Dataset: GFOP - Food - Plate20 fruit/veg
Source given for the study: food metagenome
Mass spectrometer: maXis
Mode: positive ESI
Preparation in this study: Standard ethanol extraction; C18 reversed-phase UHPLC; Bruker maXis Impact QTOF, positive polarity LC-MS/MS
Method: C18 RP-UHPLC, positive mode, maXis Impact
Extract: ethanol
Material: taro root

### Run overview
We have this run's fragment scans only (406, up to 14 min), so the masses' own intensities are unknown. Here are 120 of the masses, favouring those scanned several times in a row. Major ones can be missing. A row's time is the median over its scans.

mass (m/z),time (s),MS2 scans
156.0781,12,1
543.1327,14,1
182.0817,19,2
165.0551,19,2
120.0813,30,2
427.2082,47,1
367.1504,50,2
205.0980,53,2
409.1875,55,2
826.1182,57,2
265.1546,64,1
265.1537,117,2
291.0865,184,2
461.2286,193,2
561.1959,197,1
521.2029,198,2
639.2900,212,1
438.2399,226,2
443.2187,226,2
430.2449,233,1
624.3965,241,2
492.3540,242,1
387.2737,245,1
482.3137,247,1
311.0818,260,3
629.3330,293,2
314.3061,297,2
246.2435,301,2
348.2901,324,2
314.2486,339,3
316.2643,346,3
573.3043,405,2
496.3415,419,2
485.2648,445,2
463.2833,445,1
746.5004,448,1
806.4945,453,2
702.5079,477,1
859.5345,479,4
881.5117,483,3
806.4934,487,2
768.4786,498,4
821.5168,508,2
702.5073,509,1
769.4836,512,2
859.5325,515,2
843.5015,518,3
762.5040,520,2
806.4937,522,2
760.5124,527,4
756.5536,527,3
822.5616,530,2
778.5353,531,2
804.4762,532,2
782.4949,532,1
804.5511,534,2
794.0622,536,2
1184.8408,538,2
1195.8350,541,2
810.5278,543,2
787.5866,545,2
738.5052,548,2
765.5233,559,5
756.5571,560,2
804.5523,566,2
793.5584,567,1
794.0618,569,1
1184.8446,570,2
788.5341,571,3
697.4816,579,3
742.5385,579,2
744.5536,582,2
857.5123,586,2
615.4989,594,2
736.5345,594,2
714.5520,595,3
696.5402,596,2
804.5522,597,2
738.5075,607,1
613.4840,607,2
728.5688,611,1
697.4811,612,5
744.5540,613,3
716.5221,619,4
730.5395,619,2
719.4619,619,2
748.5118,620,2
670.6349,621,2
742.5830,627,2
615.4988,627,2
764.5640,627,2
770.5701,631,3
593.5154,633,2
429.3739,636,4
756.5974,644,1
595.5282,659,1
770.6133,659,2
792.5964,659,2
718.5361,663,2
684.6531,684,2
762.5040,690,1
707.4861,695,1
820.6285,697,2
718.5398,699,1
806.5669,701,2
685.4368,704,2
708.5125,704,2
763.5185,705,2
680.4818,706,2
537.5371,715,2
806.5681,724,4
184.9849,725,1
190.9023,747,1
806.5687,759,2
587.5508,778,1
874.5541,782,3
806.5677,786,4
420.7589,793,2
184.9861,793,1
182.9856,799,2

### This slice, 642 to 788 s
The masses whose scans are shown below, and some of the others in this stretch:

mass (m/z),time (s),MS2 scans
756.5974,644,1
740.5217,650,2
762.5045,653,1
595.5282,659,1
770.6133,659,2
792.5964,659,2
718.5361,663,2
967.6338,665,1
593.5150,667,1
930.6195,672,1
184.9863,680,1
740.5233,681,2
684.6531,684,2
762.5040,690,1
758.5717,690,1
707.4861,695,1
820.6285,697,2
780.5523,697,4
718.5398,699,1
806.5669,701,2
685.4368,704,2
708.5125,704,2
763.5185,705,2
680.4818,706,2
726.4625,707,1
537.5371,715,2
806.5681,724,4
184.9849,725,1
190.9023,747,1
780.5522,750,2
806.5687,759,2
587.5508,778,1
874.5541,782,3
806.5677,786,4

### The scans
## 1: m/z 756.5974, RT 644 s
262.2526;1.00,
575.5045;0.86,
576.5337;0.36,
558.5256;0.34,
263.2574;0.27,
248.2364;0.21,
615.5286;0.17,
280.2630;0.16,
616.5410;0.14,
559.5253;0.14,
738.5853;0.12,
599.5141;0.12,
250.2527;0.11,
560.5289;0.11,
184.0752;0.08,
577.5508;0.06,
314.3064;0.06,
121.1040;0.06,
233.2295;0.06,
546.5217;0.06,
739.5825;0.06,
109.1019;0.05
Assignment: Ion C43H82NO9+, likely [M+H]+ of C43H81NO9; structure open. Class: Sphingolipids.
Peaks:
109.1019 C8H13+
184.0752 C12H10NO+
248.2364 C17H30N+
250.2527 C17H32N+
262.2526 C18H32N+
280.2630 C18H34NO+
314.3064 C19H40NO2+
558.5256 C37H68NO2+
559.5253 C41H67+
575.5045 C37H67O4+
576.5337 C37H70NO3+
616.5410 C40H72O4+•
738.5853 C43H80NO8+ (loss of H2O)

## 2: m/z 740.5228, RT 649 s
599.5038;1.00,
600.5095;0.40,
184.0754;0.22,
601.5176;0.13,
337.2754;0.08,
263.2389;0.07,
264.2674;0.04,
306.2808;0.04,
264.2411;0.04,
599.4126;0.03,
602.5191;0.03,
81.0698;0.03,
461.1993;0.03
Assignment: The ion is C41H75NO8P+. Class: Glycerophospholipids.
Peaks:
263.2389 C18H31O+
337.2754 C21H37O3+
599.5038 C39H67O4+

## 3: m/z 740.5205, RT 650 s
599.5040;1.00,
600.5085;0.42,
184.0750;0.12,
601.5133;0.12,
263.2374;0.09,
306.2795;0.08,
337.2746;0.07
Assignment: The ion is C41H75NO8P+. Class: Glycerophospholipids.
Peaks:
263.2374 C18H31O+
306.2795 C20H36NO+
337.2746 C21H37O3+
599.5040 C39H67O4+

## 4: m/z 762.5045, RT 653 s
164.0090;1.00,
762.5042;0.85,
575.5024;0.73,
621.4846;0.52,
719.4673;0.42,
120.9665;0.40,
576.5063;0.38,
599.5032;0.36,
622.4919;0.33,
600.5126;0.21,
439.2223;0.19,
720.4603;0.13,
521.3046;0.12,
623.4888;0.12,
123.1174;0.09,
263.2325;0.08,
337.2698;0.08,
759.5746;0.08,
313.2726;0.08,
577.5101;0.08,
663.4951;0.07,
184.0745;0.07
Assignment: Tentative composition C41H74NNaO8P+. Class: Glycerophospholipids.
Peaks:
123.1174 C9H15+
164.0090 C2H8NNaO4P+
313.2726 C19H37O3+
439.2223 C21H37NaO6P+
621.4846 C39H66NaO4+
622.4919 C35H70NNaO4P+
719.4673 C39H69NaO8P+ (loss of C2H5N)
720.4603 C38H68NNaO8P+ (loss of C3H6)
762.5042 C41H74NNaO8P+ precursor

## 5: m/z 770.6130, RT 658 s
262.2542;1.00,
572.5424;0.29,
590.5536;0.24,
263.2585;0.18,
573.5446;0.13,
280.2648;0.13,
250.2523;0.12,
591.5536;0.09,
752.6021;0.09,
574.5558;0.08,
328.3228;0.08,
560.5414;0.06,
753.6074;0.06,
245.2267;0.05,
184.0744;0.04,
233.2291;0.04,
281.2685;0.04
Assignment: [M+H]+ of HexCer 38:2;O3, C44H83NO9.
Peaks:
245.2267 C18H29+
250.2523 C17H32N+
262.2542 C18H32N+
280.2648 C18H34NO+
328.3228 C20H42NO2+
560.5414 C37H70NO2+
572.5424 C38H70NO2+
574.5558 C38H72NO2+
590.5536 C38H72NO3+
591.5536 C42H71O+
752.6021 C44H82NO8+ (loss of H2O)

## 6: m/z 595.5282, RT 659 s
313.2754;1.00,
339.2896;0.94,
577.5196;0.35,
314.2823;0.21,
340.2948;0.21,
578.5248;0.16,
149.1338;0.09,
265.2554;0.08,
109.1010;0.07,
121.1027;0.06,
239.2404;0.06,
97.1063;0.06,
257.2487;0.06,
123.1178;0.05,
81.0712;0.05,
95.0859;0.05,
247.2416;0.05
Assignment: Tentative composition C37H71O5+.
Peaks:
81.0712 C6H9+
95.0859 C7H11+
109.1010 C8H13+
121.1027 C9H13+
123.1178 C9H15+
149.1338 C11H17+
247.2416 C18H31+
257.2487 C16H33O2+
265.2554 C18H33O+
313.2754 C19H37O3+
339.2896 C21H39O3+
577.5196 C37H69O4+ (loss of H2O)

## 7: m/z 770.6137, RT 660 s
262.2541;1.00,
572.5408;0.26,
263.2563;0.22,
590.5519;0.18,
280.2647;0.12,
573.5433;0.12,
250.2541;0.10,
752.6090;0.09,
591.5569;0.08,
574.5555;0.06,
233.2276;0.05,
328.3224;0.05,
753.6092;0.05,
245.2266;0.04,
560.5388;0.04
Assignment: [M+H]+ of HexCer 38:2;O3, C44H83NO9.
Peaks:
233.2276 C17H29+
245.2266 C18H29+
250.2541 C17H32N+
262.2541 C18H32N+
280.2647 C18H34NO+
328.3224 C20H42NO2+
572.5408 C38H70NO2+
574.5555 C38H72NO2+
590.5519 C38H72NO3+
752.6090 C44H82NO8+ (loss of H2O)

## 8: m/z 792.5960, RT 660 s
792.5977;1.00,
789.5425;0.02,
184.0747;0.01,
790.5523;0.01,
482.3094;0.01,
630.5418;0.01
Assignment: Appears at about the same time as scan 5, and the two masses fit one molecule, C44H83NO9, as [M+H]+ there and [M+Na]+ here. Going by this scan only: Level 3: PC O-38:6 | C46H82NO7P | [M+H]+.
Peaks:
184.0747 C5H15NO4P+
792.5977 C46H83NO7P+ precursor

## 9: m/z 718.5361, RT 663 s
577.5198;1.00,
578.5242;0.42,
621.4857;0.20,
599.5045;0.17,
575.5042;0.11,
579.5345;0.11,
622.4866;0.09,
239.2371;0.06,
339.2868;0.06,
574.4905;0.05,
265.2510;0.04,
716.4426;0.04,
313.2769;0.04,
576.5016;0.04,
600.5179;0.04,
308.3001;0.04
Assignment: Fragments are those of a phosphatidylethanolamine. Mass fits PE 34:1, C39H76NO8P, as [M+H]+. Only the total of carbons and double bonds is known.
Peaks:
239.2371 C16H31O+
575.5042 C37H67O4+
577.5198 C37H69O4+
579.5345 C37H71O4+
621.4857 C34H70O7P+ (loss of C5H7NO)

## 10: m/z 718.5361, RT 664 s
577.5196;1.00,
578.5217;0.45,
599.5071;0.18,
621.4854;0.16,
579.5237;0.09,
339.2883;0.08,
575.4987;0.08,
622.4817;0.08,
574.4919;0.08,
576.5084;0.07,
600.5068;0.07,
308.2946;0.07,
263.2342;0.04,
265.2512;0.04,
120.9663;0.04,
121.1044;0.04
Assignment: phosphatidylethanolamine; PE 34:1; C39H76NO8P; [M+H]+.
Peaks:
308.2946 C20H38NO+
339.2883 C21H39O3+
577.5196 C37H69O4+
621.4854 C34H70O7P+ (loss of C5H7NO)
622.4817 C33H69NO7P+ (loss of C6H8O)

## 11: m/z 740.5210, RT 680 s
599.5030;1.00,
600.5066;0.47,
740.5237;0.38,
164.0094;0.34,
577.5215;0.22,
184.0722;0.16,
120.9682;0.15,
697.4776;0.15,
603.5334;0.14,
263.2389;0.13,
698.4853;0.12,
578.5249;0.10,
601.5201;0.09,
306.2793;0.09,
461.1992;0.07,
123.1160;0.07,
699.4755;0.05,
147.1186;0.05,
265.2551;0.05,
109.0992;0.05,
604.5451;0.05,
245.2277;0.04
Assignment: Tentative composition C41H75NO8P+. Another ion of the same compound would help confirm this.
Peaks:
120.9682 C2H2O4P+
123.1160 C9H15+
263.2389 C18H31O+
265.2551 C18H33O+
306.2793 C20H36NO+
577.5215 C37H69O4+
599.5030 C39H67O4+
601.5201 C39H69O4+
603.5334 C39H71O4+
697.4776 C39H70O8P+ (loss of C2H5N)
698.4853 C39H71O8P+•
740.5237 C41H75NO8P+ precursor

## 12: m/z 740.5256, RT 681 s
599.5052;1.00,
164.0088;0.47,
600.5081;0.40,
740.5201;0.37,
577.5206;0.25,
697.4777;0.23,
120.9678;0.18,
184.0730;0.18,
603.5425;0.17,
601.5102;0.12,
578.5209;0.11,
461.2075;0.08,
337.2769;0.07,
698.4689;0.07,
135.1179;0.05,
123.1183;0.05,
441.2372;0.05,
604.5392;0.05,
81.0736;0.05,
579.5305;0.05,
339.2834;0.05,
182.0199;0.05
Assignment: Tentative composition C41H75NO8P+. Another ion of the same compound would help confirm this.
Peaks:
120.9678 C2H2O4P+
123.1183 C9H15+
135.1179 C10H15+
184.0730 C5H15NO4P+
337.2769 C21H37O3+
577.5206 C37H69O4+
599.5052 C39H67O4+
697.4777 C39H70O8P+ (loss of C2H5N)
740.5201 C41H75NO8P+ precursor

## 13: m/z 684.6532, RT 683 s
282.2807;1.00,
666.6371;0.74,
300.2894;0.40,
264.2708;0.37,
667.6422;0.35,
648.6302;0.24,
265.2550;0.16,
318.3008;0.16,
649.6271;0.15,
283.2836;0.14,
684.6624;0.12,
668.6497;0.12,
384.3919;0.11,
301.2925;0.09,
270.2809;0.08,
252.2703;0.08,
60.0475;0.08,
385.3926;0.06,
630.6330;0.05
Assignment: A weak lead: Cer 42:0;O4, C42H85NO5, [M+H]+.
Peaks:
252.2703 C17H34N+
264.2708 C18H34N+
265.2550 C18H33O+
270.2809 C17H36NO+
282.2807 C18H36NO+
300.2894 C18H38NO2+
318.3008 C18H40NO3+
648.6302 C42H82NO3+ (loss of 2 H2O)
666.6371 C42H84NO4+ (loss of H2O)

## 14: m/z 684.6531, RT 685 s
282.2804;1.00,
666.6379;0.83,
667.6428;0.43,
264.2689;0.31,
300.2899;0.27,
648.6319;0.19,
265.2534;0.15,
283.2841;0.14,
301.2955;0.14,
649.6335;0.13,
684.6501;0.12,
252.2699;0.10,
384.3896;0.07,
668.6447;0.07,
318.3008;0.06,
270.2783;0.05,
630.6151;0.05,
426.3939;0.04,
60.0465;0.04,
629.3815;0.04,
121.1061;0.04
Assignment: A weak lead: Cer 42:0;O4, C42H85NO5, [M+H]+.
Peaks:
252.2699 C17H34N+
264.2689 C18H34N+
265.2534 C18H33O+
270.2783 C17H36NO+
282.2804 C18H36NO+
300.2899 C18H38NO2+
318.3008 C18H40NO3+
426.3939 C26H52NO3+
648.6319 C42H82NO3+ (loss of 2 H2O)
666.6379 C42H84NO4+ (loss of H2O)
684.6501 C42H86NO5+ precursor

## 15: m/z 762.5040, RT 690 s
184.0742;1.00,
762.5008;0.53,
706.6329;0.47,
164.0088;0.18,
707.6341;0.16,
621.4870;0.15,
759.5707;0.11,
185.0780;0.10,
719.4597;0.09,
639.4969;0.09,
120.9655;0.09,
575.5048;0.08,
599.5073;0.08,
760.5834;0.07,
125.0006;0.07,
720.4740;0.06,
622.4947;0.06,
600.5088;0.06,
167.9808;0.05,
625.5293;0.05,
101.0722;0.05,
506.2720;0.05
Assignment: Tentative composition C41H74NNaO8P+. Class: Glycerophospholipids.
Peaks:
164.0088 C2H8NNaO4P+
621.4870 C39H66NaO4+
719.4597 C39H69NaO8P+ (loss of C2H5N)
762.5008 C41H74NNaO8P+ precursor

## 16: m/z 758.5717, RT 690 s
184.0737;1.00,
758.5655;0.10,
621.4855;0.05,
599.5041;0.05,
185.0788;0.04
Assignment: Level 3: PC 34:2 | C42H80NO8P | [M+H]+.
Peaks:
184.0737 C5H15NO4P+
599.5041 C39H67O4+
758.5655 C42H81NO8P+ precursor

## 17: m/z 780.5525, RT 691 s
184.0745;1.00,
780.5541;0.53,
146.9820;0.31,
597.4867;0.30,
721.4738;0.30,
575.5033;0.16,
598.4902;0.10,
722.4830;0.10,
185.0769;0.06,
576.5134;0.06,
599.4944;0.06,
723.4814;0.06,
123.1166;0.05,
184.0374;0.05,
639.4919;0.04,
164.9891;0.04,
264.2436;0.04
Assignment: Tentative composition C42H80NNaO8P+. Class: Glycerophospholipids.
Peaks:
123.1166 C9H15+
146.9820 C2H5NaO4P+
780.5541 C42H80NNaO8P+ precursor

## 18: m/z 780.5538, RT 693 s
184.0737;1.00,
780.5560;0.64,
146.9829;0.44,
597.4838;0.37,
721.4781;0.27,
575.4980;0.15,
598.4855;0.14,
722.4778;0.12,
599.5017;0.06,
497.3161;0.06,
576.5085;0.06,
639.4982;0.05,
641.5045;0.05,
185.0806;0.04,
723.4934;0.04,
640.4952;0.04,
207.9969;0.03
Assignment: Tentative composition C42H80NNaO8P+. Class: Glycerophospholipids.
Peaks:
146.9829 C2H5NaO4P+
185.0806 C9H13O4+
721.4781 C39H71NaO8P+ (loss of C3H9N)
722.4778 C38H70NNaO8P+ (loss of C4H10)
723.4934 C39H73NaO8P+ (loss of C3H7N)
780.5560 C42H80NNaO8P+ precursor

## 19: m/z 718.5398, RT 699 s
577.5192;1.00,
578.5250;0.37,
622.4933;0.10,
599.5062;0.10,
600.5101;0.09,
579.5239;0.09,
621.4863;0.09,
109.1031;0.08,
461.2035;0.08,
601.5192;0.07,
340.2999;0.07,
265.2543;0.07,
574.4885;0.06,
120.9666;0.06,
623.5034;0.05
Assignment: Fragments are those of a phosphatidylethanolamine. Mass fits PE 34:1, C39H76NO8P, as [M+H]+.
Peaks:
265.2543 C18H33O+
340.2999 C24H38N+
577.5192 C37H69O4+
600.5101 C35H71NO4P+
621.4863 C34H70O7P+ (loss of C5H7NO)
623.5034 C34H72O7P+ (loss of C5H5NO)

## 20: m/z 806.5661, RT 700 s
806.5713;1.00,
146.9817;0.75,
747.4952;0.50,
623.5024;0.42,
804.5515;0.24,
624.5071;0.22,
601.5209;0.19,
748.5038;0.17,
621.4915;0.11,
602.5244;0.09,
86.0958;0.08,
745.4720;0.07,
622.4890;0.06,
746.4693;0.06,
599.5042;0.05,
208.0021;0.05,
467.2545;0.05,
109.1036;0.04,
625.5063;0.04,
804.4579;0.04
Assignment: Tentative composition C44H82NNaO8P+. Class: Glycerophospholipids.
Peaks:
86.0958 C5H12N+
146.9817 C2H5NaO4P+
624.5071 C35H72NNaO4P+
747.4952 C41H73NaO8P+ (loss of C3H9N)
748.5038 C41H74NaO8P+•
806.5713 C44H82NNaO8P+ precursor

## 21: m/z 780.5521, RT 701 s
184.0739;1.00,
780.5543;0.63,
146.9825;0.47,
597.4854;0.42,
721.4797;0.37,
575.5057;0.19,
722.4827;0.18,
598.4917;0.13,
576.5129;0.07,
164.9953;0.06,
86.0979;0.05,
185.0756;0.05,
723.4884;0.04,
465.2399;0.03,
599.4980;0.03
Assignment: Tentative composition C42H80NNaO8P+. Class: Glycerophospholipids.
Peaks:
86.0979 C5H12N+
146.9825 C2H5NaO4P+
721.4797 C39H71NaO8P+ (loss of C3H9N)
780.5543 C42H80NNaO8P+ precursor

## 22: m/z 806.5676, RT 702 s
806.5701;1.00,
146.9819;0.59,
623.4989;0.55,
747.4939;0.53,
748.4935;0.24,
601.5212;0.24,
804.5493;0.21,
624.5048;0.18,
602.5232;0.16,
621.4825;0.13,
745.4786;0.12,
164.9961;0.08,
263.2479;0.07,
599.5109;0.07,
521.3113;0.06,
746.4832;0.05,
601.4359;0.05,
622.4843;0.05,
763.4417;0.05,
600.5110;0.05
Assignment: Tentative composition C44H82NNaO8P+. Class: Glycerophospholipids.
Peaks:
146.9819 C2H5NaO4P+
601.4359 C35H63NaO4P+
747.4939 C41H73NaO8P+ (loss of C3H9N)
748.4935 C40H72NNaO8P+ (loss of C4H10)
806.5701 C44H82NNaO8P+ precursor

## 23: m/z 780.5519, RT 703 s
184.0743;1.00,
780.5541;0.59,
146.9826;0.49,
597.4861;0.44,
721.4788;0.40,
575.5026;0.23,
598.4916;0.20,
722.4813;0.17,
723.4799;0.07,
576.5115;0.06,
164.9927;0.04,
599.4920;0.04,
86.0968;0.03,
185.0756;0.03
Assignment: Tentative composition C42H80NNaO8P+. Class: Glycerophospholipids.
Peaks:
146.9826 C2H5NaO4P+
164.9927 C2H7NaO5P+
721.4788 C39H71NaO8P+ (loss of C3H9N)
780.5541 C42H80NNaO8P+ precursor

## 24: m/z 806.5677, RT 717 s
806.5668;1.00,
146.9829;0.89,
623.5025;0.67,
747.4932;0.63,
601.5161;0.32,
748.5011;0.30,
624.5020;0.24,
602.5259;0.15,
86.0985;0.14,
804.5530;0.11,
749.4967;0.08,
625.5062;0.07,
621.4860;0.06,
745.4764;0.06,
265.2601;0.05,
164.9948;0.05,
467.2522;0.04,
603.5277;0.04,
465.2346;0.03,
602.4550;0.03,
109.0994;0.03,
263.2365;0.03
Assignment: Tentative composition C44H82NNaO8P+. Class: Glycerophospholipids.
Peaks:
146.9829 C2H5NaO4P+
747.4932 C41H73NaO8P+ (loss of C3H9N)
748.5011 C41H74NaO8P+•
806.5668 C44H82NNaO8P+ precursor

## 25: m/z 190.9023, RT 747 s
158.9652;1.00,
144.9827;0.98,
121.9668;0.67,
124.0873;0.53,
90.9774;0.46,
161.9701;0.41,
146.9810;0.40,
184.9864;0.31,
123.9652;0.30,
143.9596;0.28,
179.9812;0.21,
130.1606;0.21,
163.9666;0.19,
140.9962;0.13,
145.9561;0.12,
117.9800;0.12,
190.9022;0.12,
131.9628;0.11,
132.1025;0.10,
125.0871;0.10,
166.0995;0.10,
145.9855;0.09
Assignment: Likely inorganic or metal-containing ion.

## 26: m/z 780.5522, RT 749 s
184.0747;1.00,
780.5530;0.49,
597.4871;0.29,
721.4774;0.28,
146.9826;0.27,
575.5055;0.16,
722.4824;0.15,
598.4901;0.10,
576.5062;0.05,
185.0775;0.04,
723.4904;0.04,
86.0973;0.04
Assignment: Tentative composition C42H80NNaO8P+. Class: Glycerophospholipids.
Peaks:
146.9826 C2H5NaO4P+
721.4774 C39H71NaO8P+ (loss of C3H9N)
780.5530 C42H80NNaO8P+ precursor

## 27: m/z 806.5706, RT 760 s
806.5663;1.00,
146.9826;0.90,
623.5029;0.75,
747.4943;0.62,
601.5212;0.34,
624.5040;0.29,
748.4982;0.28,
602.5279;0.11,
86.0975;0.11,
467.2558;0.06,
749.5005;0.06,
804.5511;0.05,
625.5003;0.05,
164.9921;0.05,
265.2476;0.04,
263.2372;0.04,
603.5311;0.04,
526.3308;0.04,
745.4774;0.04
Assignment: Tentative composition C44H82NNaO8P+. Class: Glycerophospholipids.
Peaks:
86.0975 C5H12N+
146.9826 C2H5NaO4P+
164.9921 C2H7NaO5P+
747.4943 C41H73NaO8P+ (loss of C3H9N)
806.5663 C44H82NNaO8P+ precursor

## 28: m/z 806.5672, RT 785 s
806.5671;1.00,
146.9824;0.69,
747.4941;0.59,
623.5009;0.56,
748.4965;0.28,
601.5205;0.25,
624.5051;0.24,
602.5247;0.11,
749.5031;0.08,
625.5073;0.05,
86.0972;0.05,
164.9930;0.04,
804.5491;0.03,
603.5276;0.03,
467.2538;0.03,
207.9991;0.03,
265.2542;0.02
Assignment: Tentative composition C44H82NNaO8P+. Class: Glycerophospholipids.
Peaks:
86.0972 C5H12N+
146.9824 C2H5NaO4P+
164.9930 C2H7NaO5P+
747.4941 C41H73NaO8P+ (loss of C3H9N)
749.5031 C40H73NNaO8P+•
806.5671 C44H82NNaO8P+ precursor

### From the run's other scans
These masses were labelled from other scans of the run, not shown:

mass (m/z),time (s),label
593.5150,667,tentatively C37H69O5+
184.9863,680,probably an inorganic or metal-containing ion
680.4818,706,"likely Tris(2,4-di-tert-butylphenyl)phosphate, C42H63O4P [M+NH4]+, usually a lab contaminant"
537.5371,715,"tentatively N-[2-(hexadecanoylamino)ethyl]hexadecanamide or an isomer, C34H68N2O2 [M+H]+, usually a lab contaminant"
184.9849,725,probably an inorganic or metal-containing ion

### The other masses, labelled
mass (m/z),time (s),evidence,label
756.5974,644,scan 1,probably C43H81NO9 [M+H]+
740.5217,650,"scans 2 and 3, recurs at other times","C41H75NO8P+ (perhaps background, or a peak's tail)"
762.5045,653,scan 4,tentatively C41H74NNaO8P+
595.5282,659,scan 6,tentatively C37H71O5+
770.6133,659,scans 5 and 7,"HexCer 38:2;O3, C44H83NO9 [M+H]+"
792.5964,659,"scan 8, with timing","PC O-38:6, C46H82NO7P [M+H]+, though it may just be [M+Na]+ of the molecule that gives 770.6133 (HexCer 38:2;O3)"
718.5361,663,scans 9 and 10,"PE 34:1, C39H76NO8P [M+H]+"
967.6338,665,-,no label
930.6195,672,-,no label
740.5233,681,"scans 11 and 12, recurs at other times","tentatively C41H75NO8P+ (perhaps background, or a peak's tail)"
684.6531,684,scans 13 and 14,"tentatively Cer 42:0;O4, C42H85NO5 [M+H]+"
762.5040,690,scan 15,tentatively C41H74NNaO8P+
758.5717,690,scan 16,"PC 34:2, C42H80NO8P [M+H]+"
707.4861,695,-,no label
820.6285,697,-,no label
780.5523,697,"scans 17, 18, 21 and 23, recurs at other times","tentatively C42H80NNaO8P+ (perhaps background, or a peak's tail)"
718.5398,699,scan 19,"PE 34:1, C39H76NO8P [M+H]+"
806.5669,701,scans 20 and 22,tentatively C44H82NNaO8P+
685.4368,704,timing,"probably [M+Na]+ of the molecule that gives 680.4818 (likely Tris(2,4-di-tert-butylphenyl)phosphate), usually a lab contaminant"
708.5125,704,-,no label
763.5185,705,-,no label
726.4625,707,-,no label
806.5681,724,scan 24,tentatively C44H82NNaO8P+
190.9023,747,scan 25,probably an inorganic or metal-containing ion
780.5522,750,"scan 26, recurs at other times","tentatively C42H80NNaO8P+ (perhaps background, or a peak's tail)"
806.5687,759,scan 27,tentatively C44H82NNaO8P+
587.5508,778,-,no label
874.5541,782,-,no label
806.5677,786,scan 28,tentatively C44H82NNaO8P+

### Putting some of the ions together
- At 706 s, 2 masses probably come from one molecule, likely Tris(2,4-di-tert-butylphenyl)phosphate (C42H63O4P), usually a lab contaminant: 680.4818 [M+NH4]+ and 685.4368 [M+Na]+.